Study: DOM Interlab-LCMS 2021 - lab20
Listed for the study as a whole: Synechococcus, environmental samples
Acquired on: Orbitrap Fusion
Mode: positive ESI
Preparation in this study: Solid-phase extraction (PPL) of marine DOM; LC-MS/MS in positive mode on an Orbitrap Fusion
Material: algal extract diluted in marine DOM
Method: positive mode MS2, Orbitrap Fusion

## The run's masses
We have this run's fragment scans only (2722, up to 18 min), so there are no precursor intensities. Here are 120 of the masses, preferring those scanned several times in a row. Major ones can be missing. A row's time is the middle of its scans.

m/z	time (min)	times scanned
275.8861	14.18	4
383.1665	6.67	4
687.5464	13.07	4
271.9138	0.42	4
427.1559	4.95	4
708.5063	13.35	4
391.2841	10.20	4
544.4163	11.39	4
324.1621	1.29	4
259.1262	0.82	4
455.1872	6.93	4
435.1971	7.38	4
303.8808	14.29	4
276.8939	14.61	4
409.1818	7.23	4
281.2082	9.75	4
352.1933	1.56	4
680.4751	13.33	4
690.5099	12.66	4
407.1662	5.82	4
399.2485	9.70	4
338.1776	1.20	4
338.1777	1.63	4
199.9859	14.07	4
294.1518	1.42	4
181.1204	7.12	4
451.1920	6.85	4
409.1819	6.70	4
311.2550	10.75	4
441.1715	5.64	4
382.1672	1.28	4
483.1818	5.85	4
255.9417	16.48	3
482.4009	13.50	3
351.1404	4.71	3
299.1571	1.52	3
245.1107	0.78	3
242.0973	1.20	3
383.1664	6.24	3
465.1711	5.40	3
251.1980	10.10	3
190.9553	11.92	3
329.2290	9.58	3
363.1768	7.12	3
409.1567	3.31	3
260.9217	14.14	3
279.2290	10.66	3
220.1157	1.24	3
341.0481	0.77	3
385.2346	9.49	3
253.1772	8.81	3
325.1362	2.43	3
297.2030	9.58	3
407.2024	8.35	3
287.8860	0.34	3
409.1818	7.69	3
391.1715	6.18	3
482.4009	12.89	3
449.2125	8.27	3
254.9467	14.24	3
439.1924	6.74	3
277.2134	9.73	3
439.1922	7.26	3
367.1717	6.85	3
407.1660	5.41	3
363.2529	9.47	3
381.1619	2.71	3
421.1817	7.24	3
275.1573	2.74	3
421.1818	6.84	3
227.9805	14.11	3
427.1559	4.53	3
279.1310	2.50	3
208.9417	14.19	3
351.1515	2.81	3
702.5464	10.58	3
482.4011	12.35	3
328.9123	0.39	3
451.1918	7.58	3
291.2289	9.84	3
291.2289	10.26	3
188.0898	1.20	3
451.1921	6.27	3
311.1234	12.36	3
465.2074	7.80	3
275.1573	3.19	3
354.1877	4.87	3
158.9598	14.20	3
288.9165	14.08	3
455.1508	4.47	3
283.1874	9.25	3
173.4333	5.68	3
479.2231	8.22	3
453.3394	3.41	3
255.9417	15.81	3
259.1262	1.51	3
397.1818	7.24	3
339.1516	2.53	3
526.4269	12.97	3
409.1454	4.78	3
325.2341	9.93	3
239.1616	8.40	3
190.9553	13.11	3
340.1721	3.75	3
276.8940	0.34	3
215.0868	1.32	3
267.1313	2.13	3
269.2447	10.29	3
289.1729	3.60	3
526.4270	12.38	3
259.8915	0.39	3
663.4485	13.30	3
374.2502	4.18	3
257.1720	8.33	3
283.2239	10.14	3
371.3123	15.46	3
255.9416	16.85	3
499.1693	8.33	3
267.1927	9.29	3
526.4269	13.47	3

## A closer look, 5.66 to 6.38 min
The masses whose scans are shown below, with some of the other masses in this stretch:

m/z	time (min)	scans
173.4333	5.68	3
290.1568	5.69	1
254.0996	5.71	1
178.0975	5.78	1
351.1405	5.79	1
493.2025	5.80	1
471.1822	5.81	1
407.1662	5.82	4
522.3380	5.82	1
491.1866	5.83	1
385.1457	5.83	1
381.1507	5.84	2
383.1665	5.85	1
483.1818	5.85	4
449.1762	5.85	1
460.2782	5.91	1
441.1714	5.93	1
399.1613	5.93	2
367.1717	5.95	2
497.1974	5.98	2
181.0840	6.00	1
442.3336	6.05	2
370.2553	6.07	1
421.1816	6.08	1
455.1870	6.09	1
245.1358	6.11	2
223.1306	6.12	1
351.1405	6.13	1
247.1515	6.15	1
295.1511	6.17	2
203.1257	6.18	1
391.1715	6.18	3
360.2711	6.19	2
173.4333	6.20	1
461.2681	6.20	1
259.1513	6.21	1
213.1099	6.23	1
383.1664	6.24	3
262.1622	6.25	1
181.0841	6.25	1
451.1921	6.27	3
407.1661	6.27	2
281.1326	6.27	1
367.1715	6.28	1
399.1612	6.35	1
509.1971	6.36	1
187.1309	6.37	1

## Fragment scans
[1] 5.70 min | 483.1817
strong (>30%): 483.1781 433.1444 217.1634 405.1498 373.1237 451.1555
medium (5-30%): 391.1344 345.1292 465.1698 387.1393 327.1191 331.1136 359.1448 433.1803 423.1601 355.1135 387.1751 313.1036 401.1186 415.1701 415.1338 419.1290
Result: Ion C23H31O11+, likely [M+H]+ of C23H30O11; structure open.
Fragment ions:
- 331.1136: C18H19O6+ (C5H12O5 lost)
- 345.1292: C19H21O6+ (C4H10O5 lost)
- 355.1135: C20H19O6+
- 359.1448: C20H23O6+ (C3H8O5 lost)
- 373.1237: C20H21O7+
- 387.1393: C21H23O7+
- 387.1751: C22H27O6+ (CH4O5 lost)
- 391.1344: C20H23O8+ (C3H8O3 lost)
- 401.1186: C21H21O8+
- 405.1498: C21H25O8+ (C2H6O3 lost)
- 415.1338: C22H23O8+
- 419.1290: C21H23O9+
- 423.1601: C21H27O9+ (C2H4O2 lost)
- 433.1444: C22H25O9+
- 451.1555: C22H27O10+ (CH4O lost)
- 465.1698: C23H29O10+ (H2O lost)
- 483.1781: C23H31O11+ (precursor)

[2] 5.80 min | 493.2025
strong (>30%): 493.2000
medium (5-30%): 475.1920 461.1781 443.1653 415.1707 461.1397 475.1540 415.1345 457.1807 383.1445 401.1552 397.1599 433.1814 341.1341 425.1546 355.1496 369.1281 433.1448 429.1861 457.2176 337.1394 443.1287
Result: Tentative composition C25H33O10+.
Fragment ions:
- 341.1341: C20H21O5+ (C5H12O5 lost)
- 355.1496: C21H23O5+ (C4H10O5 lost)
- 383.1445: C22H23O6+
- 397.1599: C23H25O6+
- 401.1552: C22H25O7+ (C3H8O3 lost)
- 415.1345: C22H23O8+
- 415.1707: C23H27O7+ (C2H6O3 lost)
- 425.1546: C24H25O7+
- 429.1861: C24H29O7+ (CH2O2 + H2O lost)
- 433.1448: C22H25O9+ (C3H8O lost)
- 433.1814: C23H29O8+ (C2H4O2 lost)
- 443.1653: C24H27O8+
- 457.1807: C25H29O8+ (2 H2O lost)
- 475.1920: C25H31O9+ (H2O lost)
- 493.2000: C25H33O10+ (precursor)

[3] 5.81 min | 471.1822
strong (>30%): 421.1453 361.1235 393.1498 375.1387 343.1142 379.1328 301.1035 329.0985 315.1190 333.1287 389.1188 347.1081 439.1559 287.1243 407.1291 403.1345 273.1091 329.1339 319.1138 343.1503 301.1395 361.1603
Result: Ion formula C22H31O11+; adduct and structure open. This ion alone may not settle the call.
Fragment ions:
- 273.1091: C16H17O4+ (C6H14O7 lost)
- 287.1243: C17H19O4+ (C5H12O7 lost)
- 301.1395: C18H21O4+ (C4H10O7 lost)
- 319.1138: C17H19O6+ (C5H12O5 lost)
- 329.1339: C19H21O5+
- 333.1287: C18H21O6+ (C4H10O5 lost)
- 343.1142: C19H19O6+
- 343.1503: C20H23O5+
- 361.1235: C19H21O7+
- 361.1603: C20H25O6+ (C2H6O5 lost)
- 375.1387: C20H23O7+
- 389.1188: C20H21O8+
- 393.1498: C20H25O8+ (C2H6O3 lost)
- 403.1345: C21H23O8+
- 407.1291: C20H23O9+
- 421.1453: C21H25O9+
- 439.1559: C21H27O10+ (CH4O lost)

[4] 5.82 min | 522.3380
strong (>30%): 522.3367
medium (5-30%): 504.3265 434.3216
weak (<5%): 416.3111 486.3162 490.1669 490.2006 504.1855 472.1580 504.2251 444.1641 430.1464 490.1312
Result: Formula C29H47NO7 ([M+H]+), rings plus double bonds: 7. No structure assigned.
Fragment ions:
- 416.3111: C26H42NO3+ (C3H6O4 lost)
- 434.3216: C26H44NO4+ (C3H4O3 lost)
- 486.3162: C29H44NO5+ (2 H2O lost)
- 504.3265: C29H46NO6+ (H2O lost)
- 522.3367: C29H48NO7+ (precursor)

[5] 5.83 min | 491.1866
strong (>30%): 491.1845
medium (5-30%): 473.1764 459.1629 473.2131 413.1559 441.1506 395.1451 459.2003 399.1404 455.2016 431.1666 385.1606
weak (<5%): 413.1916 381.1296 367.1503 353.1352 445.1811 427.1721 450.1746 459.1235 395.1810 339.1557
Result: Tentative composition C25H31O10+.
Fragment ions:
- 339.1557: C21H23O4+ (C4H8O6 lost)
- 353.1352: C21H21O5+ (C4H10O5 lost)
- 367.1503: C22H23O5+ (C3H8O5 lost)
- 381.1296: C22H21O6+
- 385.1606: C22H25O6+ (C3H6O4 lost)
- 395.1451: C23H23O6+
- 395.1810: C24H27O5+ (CH4O5 lost)
- 399.1404: C22H23O7+ (C3H8O3 lost)
- 413.1559: C23H25O7+ (C2H6O3 lost)
- 413.1916: C24H29O6+ (CH2O4 lost)
- 441.1506: C24H25O8+
- 445.1811: C24H29O8+ (CH2O2 lost)
- 473.1764: C25H29O9+ (H2O lost)
- 491.1845: C25H31O10+ (precursor)

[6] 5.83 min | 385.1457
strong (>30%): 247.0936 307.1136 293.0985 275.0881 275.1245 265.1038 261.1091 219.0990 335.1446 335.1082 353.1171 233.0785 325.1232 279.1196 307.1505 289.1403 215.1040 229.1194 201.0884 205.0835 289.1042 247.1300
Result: Ion C18H25O9+, likely [M+H]+ of C18H24O9; structure open.
Fragment ions:
- 201.0884: C13H13O2+ (C5H12O7 lost)
- 205.0835: C12H13O3+ (C6H12O6 lost)
- 215.1040: C14H15O2+ (C4H10O7 lost)
- 219.0990: C13H15O3+ (C5H10O6 lost)
- 229.1194: C15H17O2+ (C3H8O7 lost)
- 233.0785: C13H13O4+ (C5H12O5 lost)
- 247.0936: C14H15O4+ (C4H10O5 lost)
- 247.1300: C15H19O3+ (C3H6O6 lost)
- 261.1091: C15H17O4+ (C3H8O5 lost)
- 265.1038: C14H17O5+ (C4H8O4 lost)
- 275.0881: C15H15O5+
- 275.1245: C16H19O4+ (C2H6O5 lost)
- 279.1196: C15H19O5+ (C3H6O4 lost)
- 289.1042: C16H17O5+
- 289.1403: C17H21O4+ (CH4O5 lost)
- 293.0985: C15H17O6+ (C3H8O3 lost)
- 307.1136: C16H19O6+ (C2H6O3 lost)
- 307.1505: C17H23O5+ (CH2O4 lost)
- 335.1082: C17H19O7+

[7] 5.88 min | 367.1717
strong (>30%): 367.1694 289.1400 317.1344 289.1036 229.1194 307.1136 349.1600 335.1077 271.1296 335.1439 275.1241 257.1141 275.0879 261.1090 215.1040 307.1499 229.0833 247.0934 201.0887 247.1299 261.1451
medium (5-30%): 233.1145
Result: Ion formula C19H27O7+; adduct and structure open.
Fragment ions:
- 201.0887: C13H13O2+ (C6H14O5 lost)
- 215.1040: C14H15O2+ (C5H12O5 lost)
- 229.1194: C15H17O2+ (C4H10O5 lost)
- 233.1145: C14H17O3+ (C5H10O4 lost)
- 247.0934: C14H15O4+ (C5H12O3 lost)
- 247.1299: C15H19O3+ (C4H8O4 lost)
- 257.1141: C16H17O3+
- 261.1090: C15H17O4+ (C4H10O3 lost)
- 261.1451: C16H21O3+ (C3H6O4 lost)
- 271.1296: C17H19O3+
- 275.1241: C16H19O4+ (C3H8O3 lost)
- 289.1036: C16H17O5+
- 289.1400: C17H21O4+ (C2H6O3 lost)
- 307.1136: C16H19O6+ (C3H8O lost)
- 307.1499: C17H23O5+ (C2H4O2 lost)
- 317.1344: C18H21O5+
- 335.1439: C18H23O6+ (CH4O lost)
- 349.1600: C19H25O6+ (H2O lost)
- 367.1694: C19H27O7+ (precursor)

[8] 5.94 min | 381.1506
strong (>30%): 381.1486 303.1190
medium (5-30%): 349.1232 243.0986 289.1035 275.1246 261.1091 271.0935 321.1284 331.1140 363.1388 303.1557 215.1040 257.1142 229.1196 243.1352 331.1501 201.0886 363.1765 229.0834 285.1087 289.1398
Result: Ion formula C19H25O8+; adduct and structure open.
Fragment ions:
- 201.0886: C13H13O2+ (C6H12O6 lost)
- 215.1040: C14H15O2+ (C5H10O6 lost)
- 229.0834: C14H13O3+ (C5H12O5 lost)
- 229.1196: C15H17O2+ (C4H8O6 lost)
- 243.0986: C15H15O3+ (C4H10O5 lost)
- 243.1352: C16H19O2+ (C3H6O6 lost)
- 257.1142: C16H17O3+ (C3H8O5 lost)
- 261.1091: C15H17O4+ (C4H8O4 lost)
- 271.0935: C16H15O4+
- 275.1246: C16H19O4+ (C3H6O4 lost)
- 285.1087: C17H17O4+
- 289.1035: C16H17O5+ (C3H8O3 lost)
- 289.1398: C17H21O4+ (C2H4O4 lost)
- 303.1190: C17H19O5+ (C2H6O3 lost)
- 303.1557: C18H23O4+ (CH2O4 lost)
- 331.1140: C18H19O6+
- 349.1232: C18H21O7+ (CH4O lost)
- 363.1388: C19H23O7+ (H2O lost)
- 381.1486: C19H25O8+ (precursor)

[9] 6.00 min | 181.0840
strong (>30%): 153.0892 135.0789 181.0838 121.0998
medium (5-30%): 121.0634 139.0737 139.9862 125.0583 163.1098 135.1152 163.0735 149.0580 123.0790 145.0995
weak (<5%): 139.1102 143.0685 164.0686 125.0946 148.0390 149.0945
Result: Ion formula C10H13O3+; adduct and structure open.
Fragment ions:
- 121.0634: C8H9O+ (C2H4O2 lost)
- 123.0790: C8H11O+ (C2H2O2 lost)
- 125.0583: C7H9O2+ (C3H4O lost)
- 135.0789: C9H11O+ (CH2O2 lost)
- 139.0737: C8H11O2+ (C2H2O lost)
- 143.0685: C7H11O3+ (C3H2 lost)
- 149.0580: C9H9O2+ (CH4O lost)
- 153.0892: C9H13O2+ (CO lost)
- 163.0735: C10H11O2+ (H2O lost)
- 181.0838: C10H13O3+ (precursor)

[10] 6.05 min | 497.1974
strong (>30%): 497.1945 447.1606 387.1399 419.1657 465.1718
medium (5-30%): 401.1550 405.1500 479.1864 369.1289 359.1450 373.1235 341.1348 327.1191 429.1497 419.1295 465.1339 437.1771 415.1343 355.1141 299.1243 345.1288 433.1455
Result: Tentative composition C24H33O11+.
Fragment ions:
- 299.1243: C18H19O4+ (C6H14O7 lost)
- 345.1288: C19H21O6+ (C5H12O5 lost)
- 359.1450: C20H23O6+ (C4H10O5 lost)
- 369.1289: C21H21O6+
- 387.1399: C21H23O7+
- 401.1550: C22H25O7+
- 405.1500: C21H25O8+ (C3H8O3 lost)
- 415.1343: C22H23O8+
- 419.1295: C21H23O9+
- 419.1657: C22H27O8+ (C2H6O3 lost)
- 429.1497: C23H25O8+
- 433.1455: C22H25O9+
- 447.1606: C23H27O9+
- 479.1864: C24H31O10+ (H2O lost)
- 497.1945: C24H33O11+ (precursor)

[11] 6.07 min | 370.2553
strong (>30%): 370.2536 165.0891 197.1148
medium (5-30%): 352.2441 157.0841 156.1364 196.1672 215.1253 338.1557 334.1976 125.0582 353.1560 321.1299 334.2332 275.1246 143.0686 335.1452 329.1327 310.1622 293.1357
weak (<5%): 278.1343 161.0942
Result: Ion formula C20H36NO5+; adduct and structure open.
Fragment ions:
- 125.0582: C7H9O2+
- 143.0686: C7H11O3+
- 156.1364: C9H18NO+
- 157.0841: C8H13O3+
- 161.0942: C11H13O+
- 165.0891: C10H13O2+
- 196.1672: C12H22NO+ (C8H14O4 lost)
- 197.1148: C11H17O3+ (C9H19NO2 lost)
- 215.1253: C11H19O4+ (C9H17NO lost)
- 334.2332: C20H32NO3+ (2 H2O lost)
- 352.2441: C20H34NO4+ (H2O lost)
- 370.2536: C20H36NO5+ (precursor)

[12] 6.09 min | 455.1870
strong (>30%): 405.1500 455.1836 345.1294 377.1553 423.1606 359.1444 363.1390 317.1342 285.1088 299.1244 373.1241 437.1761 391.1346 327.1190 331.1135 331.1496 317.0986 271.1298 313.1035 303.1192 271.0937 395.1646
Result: Ion C22H31O10+, likely [M+H]+ of C22H30O10; structure open.
Fragment ions:
- 271.1298: C17H19O3+ (C5H12O7 lost)
- 303.1192: C17H19O5+ (C5H12O5 lost)
- 317.1342: C18H21O5+ (C4H10O5 lost)
- 327.1190: C19H19O5+
- 331.1496: C19H23O5+ (C3H8O5 lost)
- 345.1294: C19H21O6+
- 359.1444: C20H23O6+
- 363.1390: C19H23O7+ (C3H8O3 lost)
- 373.1241: C20H21O7+
- 377.1553: C20H25O7+ (C2H6O3 lost)
- 391.1346: C20H23O8+
- 395.1646: C20H27O8+ (C2H4O2 lost)
- 405.1500: C21H25O8+
- 423.1606: C21H27O9+ (CH4O lost)
- 437.1761: C22H29O9+ (H2O lost)
- 455.1836: C22H31O10+ (precursor)

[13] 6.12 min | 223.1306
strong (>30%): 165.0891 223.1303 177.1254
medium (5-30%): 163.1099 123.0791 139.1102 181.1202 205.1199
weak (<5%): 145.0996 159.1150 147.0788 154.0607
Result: Ion C13H19O3+, likely [M+H]+ of C13H18O3; structure open.
Fragment ions:
- 123.0791: C8H11O+ (C5H8O2 lost)
- 139.1102: C9H15O+ (C4H4O2 lost)
- 145.0996: C11H13+ (C2H6O3 lost)
- 159.1150: C12H15+ (CH2O2 + H2O lost)
- 163.1099: C11H15O+ (C2H4O2 lost)
- 165.0891: C10H13O2+ (C3H6O lost)
- 177.1254: C12H17O+ (CH2O2 lost)
- 181.1202: C11H17O2+ (C2H2O lost)
- 205.1199: C13H17O2+ (H2O lost)
- 223.1303: C13H19O3+ (precursor)

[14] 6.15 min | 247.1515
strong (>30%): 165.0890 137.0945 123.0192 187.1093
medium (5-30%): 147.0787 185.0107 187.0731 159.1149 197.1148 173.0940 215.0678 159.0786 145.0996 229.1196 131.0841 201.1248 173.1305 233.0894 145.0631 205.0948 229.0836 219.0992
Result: Ion C12H23O5+, likely [M+H]+ of C12H22O5; structure open.

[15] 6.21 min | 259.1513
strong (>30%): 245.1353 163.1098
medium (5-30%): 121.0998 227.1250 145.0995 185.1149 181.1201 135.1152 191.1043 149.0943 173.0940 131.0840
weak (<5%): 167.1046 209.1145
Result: Ion C13H23O5+, likely [M+H]+ of C13H22O5; structure open.
Fragment ions:
- 121.0998: C9H13+ (C4H10O5 lost)
- 131.0840: C10H11+
- 135.1152: C10H15+ (C3H8O5 lost)
- 145.0995: C11H13+
- 149.0943: C10H13O+
- 163.1098: C11H15O+
- 167.1046: C10H15O2+ (C3H8O3 lost)
- 173.0940: C12H13O+
- 181.1201: C11H17O2+ (C2H6O3 lost)
- 185.1149: C10H17O3+ (C3H6O2 lost)
- 191.1043: C12H15O2+
- 227.1250: C12H19O4+ (CH4O lost)
- 245.1353: C12H21O5+ (CH2 lost)

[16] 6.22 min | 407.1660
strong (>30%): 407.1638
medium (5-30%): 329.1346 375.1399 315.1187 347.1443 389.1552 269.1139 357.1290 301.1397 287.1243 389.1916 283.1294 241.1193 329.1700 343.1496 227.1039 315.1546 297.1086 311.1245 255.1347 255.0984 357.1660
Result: Ion formula C21H27O8+; adduct and structure open.
Fragment ions:
- 227.1039: C15H15O2+ (C6H12O6 lost)
- 241.1193: C16H17O2+ (C5H10O6 lost)
- 255.0984: C16H15O3+ (C5H12O5 lost)
- 255.1347: C17H19O2+ (C4H8O6 lost)
- 269.1139: C17H17O3+ (C4H10O5 lost)
- 283.1294: C18H19O3+ (C3H8O5 lost)
- 287.1243: C17H19O4+ (C4H8O4 lost)
- 297.1086: C18H17O4+
- 301.1397: C18H21O4+ (C3H6O4 lost)
- 311.1245: C19H19O4+
- 315.1187: C18H19O5+ (C3H8O3 lost)
- 315.1546: C19H23O4+ (C2H4O4 lost)
- 329.1346: C19H21O5+ (C2H6O3 lost)
- 329.1700: C20H25O4+ (CH2O4 lost)
- 343.1496: C20H23O5+ (CH2O2 + H2O lost)
- 347.1443: C19H23O6+ (C2H4O2 lost)
- 357.1290: C20H21O6+
- 375.1399: C20H23O7+ (CH4O lost)
- 389.1552: C21H25O7+ (H2O lost)
- 407.1638: C21H27O8+ (precursor)

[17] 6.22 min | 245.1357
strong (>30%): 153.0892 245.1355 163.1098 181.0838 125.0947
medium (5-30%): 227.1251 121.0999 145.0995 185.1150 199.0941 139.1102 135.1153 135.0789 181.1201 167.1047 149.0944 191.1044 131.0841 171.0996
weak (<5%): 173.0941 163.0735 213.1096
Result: Ion formula C12H21O5+; adduct and structure open. This ion alone may not settle the call.
Fragment ions:
- 121.0999: C9H13+ (C3H8O5 lost)
- 125.0947: C8H13O+ (C4H8O4 lost)
- 131.0841: C10H11+
- 135.0789: C9H11O+
- 135.1153: C10H15+ (C2H6O5 lost)
- 139.1102: C9H15O+ (C3H6O4 lost)
- 145.0995: C11H13+
- 149.0944: C10H13O+
- 153.0892: C9H13O2+ (C3H8O3 lost)
- 163.0735: C10H11O2+
- 163.1098: C11H15O+
- 167.1047: C10H15O2+ (C2H6O3 lost)
- 171.0996: C9H15O3+ (C3H6O2 lost)
- 173.0941: C12H13O+
- 181.0838: C10H13O3+
- 181.1201: C11H17O2+ (CH2O2 + H2O lost)
- 185.1150: C10H17O3+ (C2H4O2 lost)
- 191.1044: C12H15O2+ (3 H2O lost)
- 199.0941: C10H15O4+ (C2H6O lost)
- 213.1096: C11H17O4+ (CH4O lost)
- 227.1251: C12H19O4+ (H2O lost)
- 245.1355: C12H21O5+ (precursor)

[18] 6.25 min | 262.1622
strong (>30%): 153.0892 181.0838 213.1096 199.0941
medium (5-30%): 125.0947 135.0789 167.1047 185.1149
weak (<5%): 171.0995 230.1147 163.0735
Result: Ion formula C12H24NO5+; adduct and structure open.
Fragment ions:
- 125.0947: C8H13O+ (C4H11NO4 lost)
- 135.0789: C9H11O+
- 153.0892: C9H13O2+
- 167.1047: C10H15O2+
- 171.0995: C9H15O3+ (C3H9NO2 lost)
- 181.0838: C10H13O3+
- 185.1149: C10H17O3+ (C2H7NO2 lost)
- 199.0941: C10H15O4+
- 213.1096: C11H17O4+

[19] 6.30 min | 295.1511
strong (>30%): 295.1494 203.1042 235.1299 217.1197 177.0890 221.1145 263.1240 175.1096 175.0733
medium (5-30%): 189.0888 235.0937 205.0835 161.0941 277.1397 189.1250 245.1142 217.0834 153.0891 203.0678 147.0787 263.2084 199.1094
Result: Ion formula C16H23O5+; adduct and structure open.
Fragment ions:
- 147.0787: C10H11O+ (C6H12O4 lost)
- 153.0891: C9H13O2+ (C7H10O3 lost)
- 161.0941: C11H13O+ (C5H10O4 lost)
- 175.0733: C11H11O2+ (C5H12O3 lost)
- 175.1096: C12H15O+ (C4H8O4 lost)
- 177.0890: C11H13O2+ (C5H10O3 lost)
- 189.0888: C12H13O2+ (C4H10O3 lost)
- 189.1250: C13H17O+ (C3H6O4 lost)
- 199.1094: C14H15O+
- 203.1042: C13H15O2+ (C3H8O3 lost)
- 205.0835: C12H13O3+ (C4H10O2 lost)
- 217.0834: C13H13O3+
- 217.1197: C14H17O2+ (C2H6O3 lost)
- 221.1145: C13H17O3+ (C3H6O2 lost)
- 235.0937: C13H15O4+ (C3H8O lost)
- 235.1299: C14H19O3+ (C2H4O2 lost)
- 245.1142: C15H17O3+
- 263.1240: C15H19O4+ (CH4O lost)
- 277.1397: C16H21O4+ (H2O lost)
- 295.1494: C16H23O5+ (precursor)

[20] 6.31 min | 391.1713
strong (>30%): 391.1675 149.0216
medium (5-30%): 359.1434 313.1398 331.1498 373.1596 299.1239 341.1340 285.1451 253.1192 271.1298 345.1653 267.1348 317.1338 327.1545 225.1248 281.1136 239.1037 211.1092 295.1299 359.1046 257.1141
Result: Mass differences fit H2O to 373.1596, CH2O2 to 345.1653, C2H4O2 to 331.1498, CH2O2 + H2O to 327.1545. Formula: undetermined. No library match.

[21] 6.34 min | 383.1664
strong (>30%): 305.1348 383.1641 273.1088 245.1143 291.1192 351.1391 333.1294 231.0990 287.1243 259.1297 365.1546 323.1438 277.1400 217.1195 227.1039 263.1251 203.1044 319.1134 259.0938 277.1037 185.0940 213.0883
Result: Ion C19H27O8+, likely [M+H]+ of C19H26O8; structure open.
Fragment ions:
- 185.0940: C13H13O+ (C6H14O7 lost)
- 203.1044: C13H15O2+ (C6H12O6 lost)
- 217.1195: C14H17O2+ (C5H10O6 lost)
- 231.0990: C14H15O3+ (C5H12O5 lost)
- 245.1143: C15H17O3+ (C4H10O5 lost)
- 259.1297: C16H19O3+ (C3H8O5 lost)
- 263.1251: C15H19O4+ (C4H8O4 lost)
- 273.1088: C16H17O4+
- 277.1037: C15H17O5+ (C4H10O3 lost)
- 277.1400: C16H21O4+ (C3H6O4 lost)
- 287.1243: C17H19O4+
- 291.1192: C16H19O5+ (C3H8O3 lost)
- 305.1348: C17H21O5+ (C2H6O3 lost)
- 319.1134: C17H19O6+
- 333.1294: C18H21O6+
- 351.1391: C18H23O7+ (CH4O lost)
- 365.1546: C19H25O7+ (H2O lost)
- 383.1641: C19H27O8+ (precursor)

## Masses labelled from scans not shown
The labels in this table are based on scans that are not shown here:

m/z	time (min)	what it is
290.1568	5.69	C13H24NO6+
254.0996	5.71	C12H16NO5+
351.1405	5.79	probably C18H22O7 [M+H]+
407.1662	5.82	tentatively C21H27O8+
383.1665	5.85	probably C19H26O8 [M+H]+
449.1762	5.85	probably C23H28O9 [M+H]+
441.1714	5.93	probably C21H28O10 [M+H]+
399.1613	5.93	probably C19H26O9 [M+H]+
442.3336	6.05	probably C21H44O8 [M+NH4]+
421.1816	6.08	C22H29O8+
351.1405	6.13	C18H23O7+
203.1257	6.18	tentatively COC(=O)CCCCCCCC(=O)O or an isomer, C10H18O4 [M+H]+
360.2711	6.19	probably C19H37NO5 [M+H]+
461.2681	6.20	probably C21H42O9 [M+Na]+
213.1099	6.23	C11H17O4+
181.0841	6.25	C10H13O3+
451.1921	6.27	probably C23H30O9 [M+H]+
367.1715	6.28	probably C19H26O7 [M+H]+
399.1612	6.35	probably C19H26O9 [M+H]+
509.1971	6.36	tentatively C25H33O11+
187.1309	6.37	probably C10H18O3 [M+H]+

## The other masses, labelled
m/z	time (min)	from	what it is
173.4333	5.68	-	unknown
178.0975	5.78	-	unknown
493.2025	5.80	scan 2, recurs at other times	tentatively C25H33O10+ (perhaps background, or a peak's tail)
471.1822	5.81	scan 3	probably C22H31O11+
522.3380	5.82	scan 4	probably C29H47NO7 [M+H]+
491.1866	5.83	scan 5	tentatively C25H31O10+
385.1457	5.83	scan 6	probably C18H24O9 [M+H]+
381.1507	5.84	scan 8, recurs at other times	C19H25O8+ (perhaps background, or a peak's tail)
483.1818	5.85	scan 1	probably C23H30O11 [M+H]+
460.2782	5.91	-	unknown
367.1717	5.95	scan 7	C19H27O7+
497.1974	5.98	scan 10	tentatively C24H33O11+
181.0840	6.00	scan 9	C10H13O3+
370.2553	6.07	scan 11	C20H36NO5+
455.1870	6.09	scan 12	probably C22H30O10 [M+H]+
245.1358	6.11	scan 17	probably C12H21O5+
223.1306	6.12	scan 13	probably C13H18O3 [M+H]+
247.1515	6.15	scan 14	probably C12H22O5 [M+H]+
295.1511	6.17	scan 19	C16H23O5+
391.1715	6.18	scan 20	unknown
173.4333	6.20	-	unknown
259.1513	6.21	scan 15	probably C13H22O5 [M+H]+
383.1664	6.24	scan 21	probably C19H26O8 [M+H]+
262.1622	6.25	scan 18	C12H24NO5+
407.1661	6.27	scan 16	C21H27O8+
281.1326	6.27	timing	probably [M+Na]+ of the molecule that gives 259.1513 (C13H22O5)

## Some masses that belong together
- At 6.21 min, 2 masses probably come from one molecule, C13H22O5: 259.1513 [M+H]+ and 281.1326 [M+Na]+.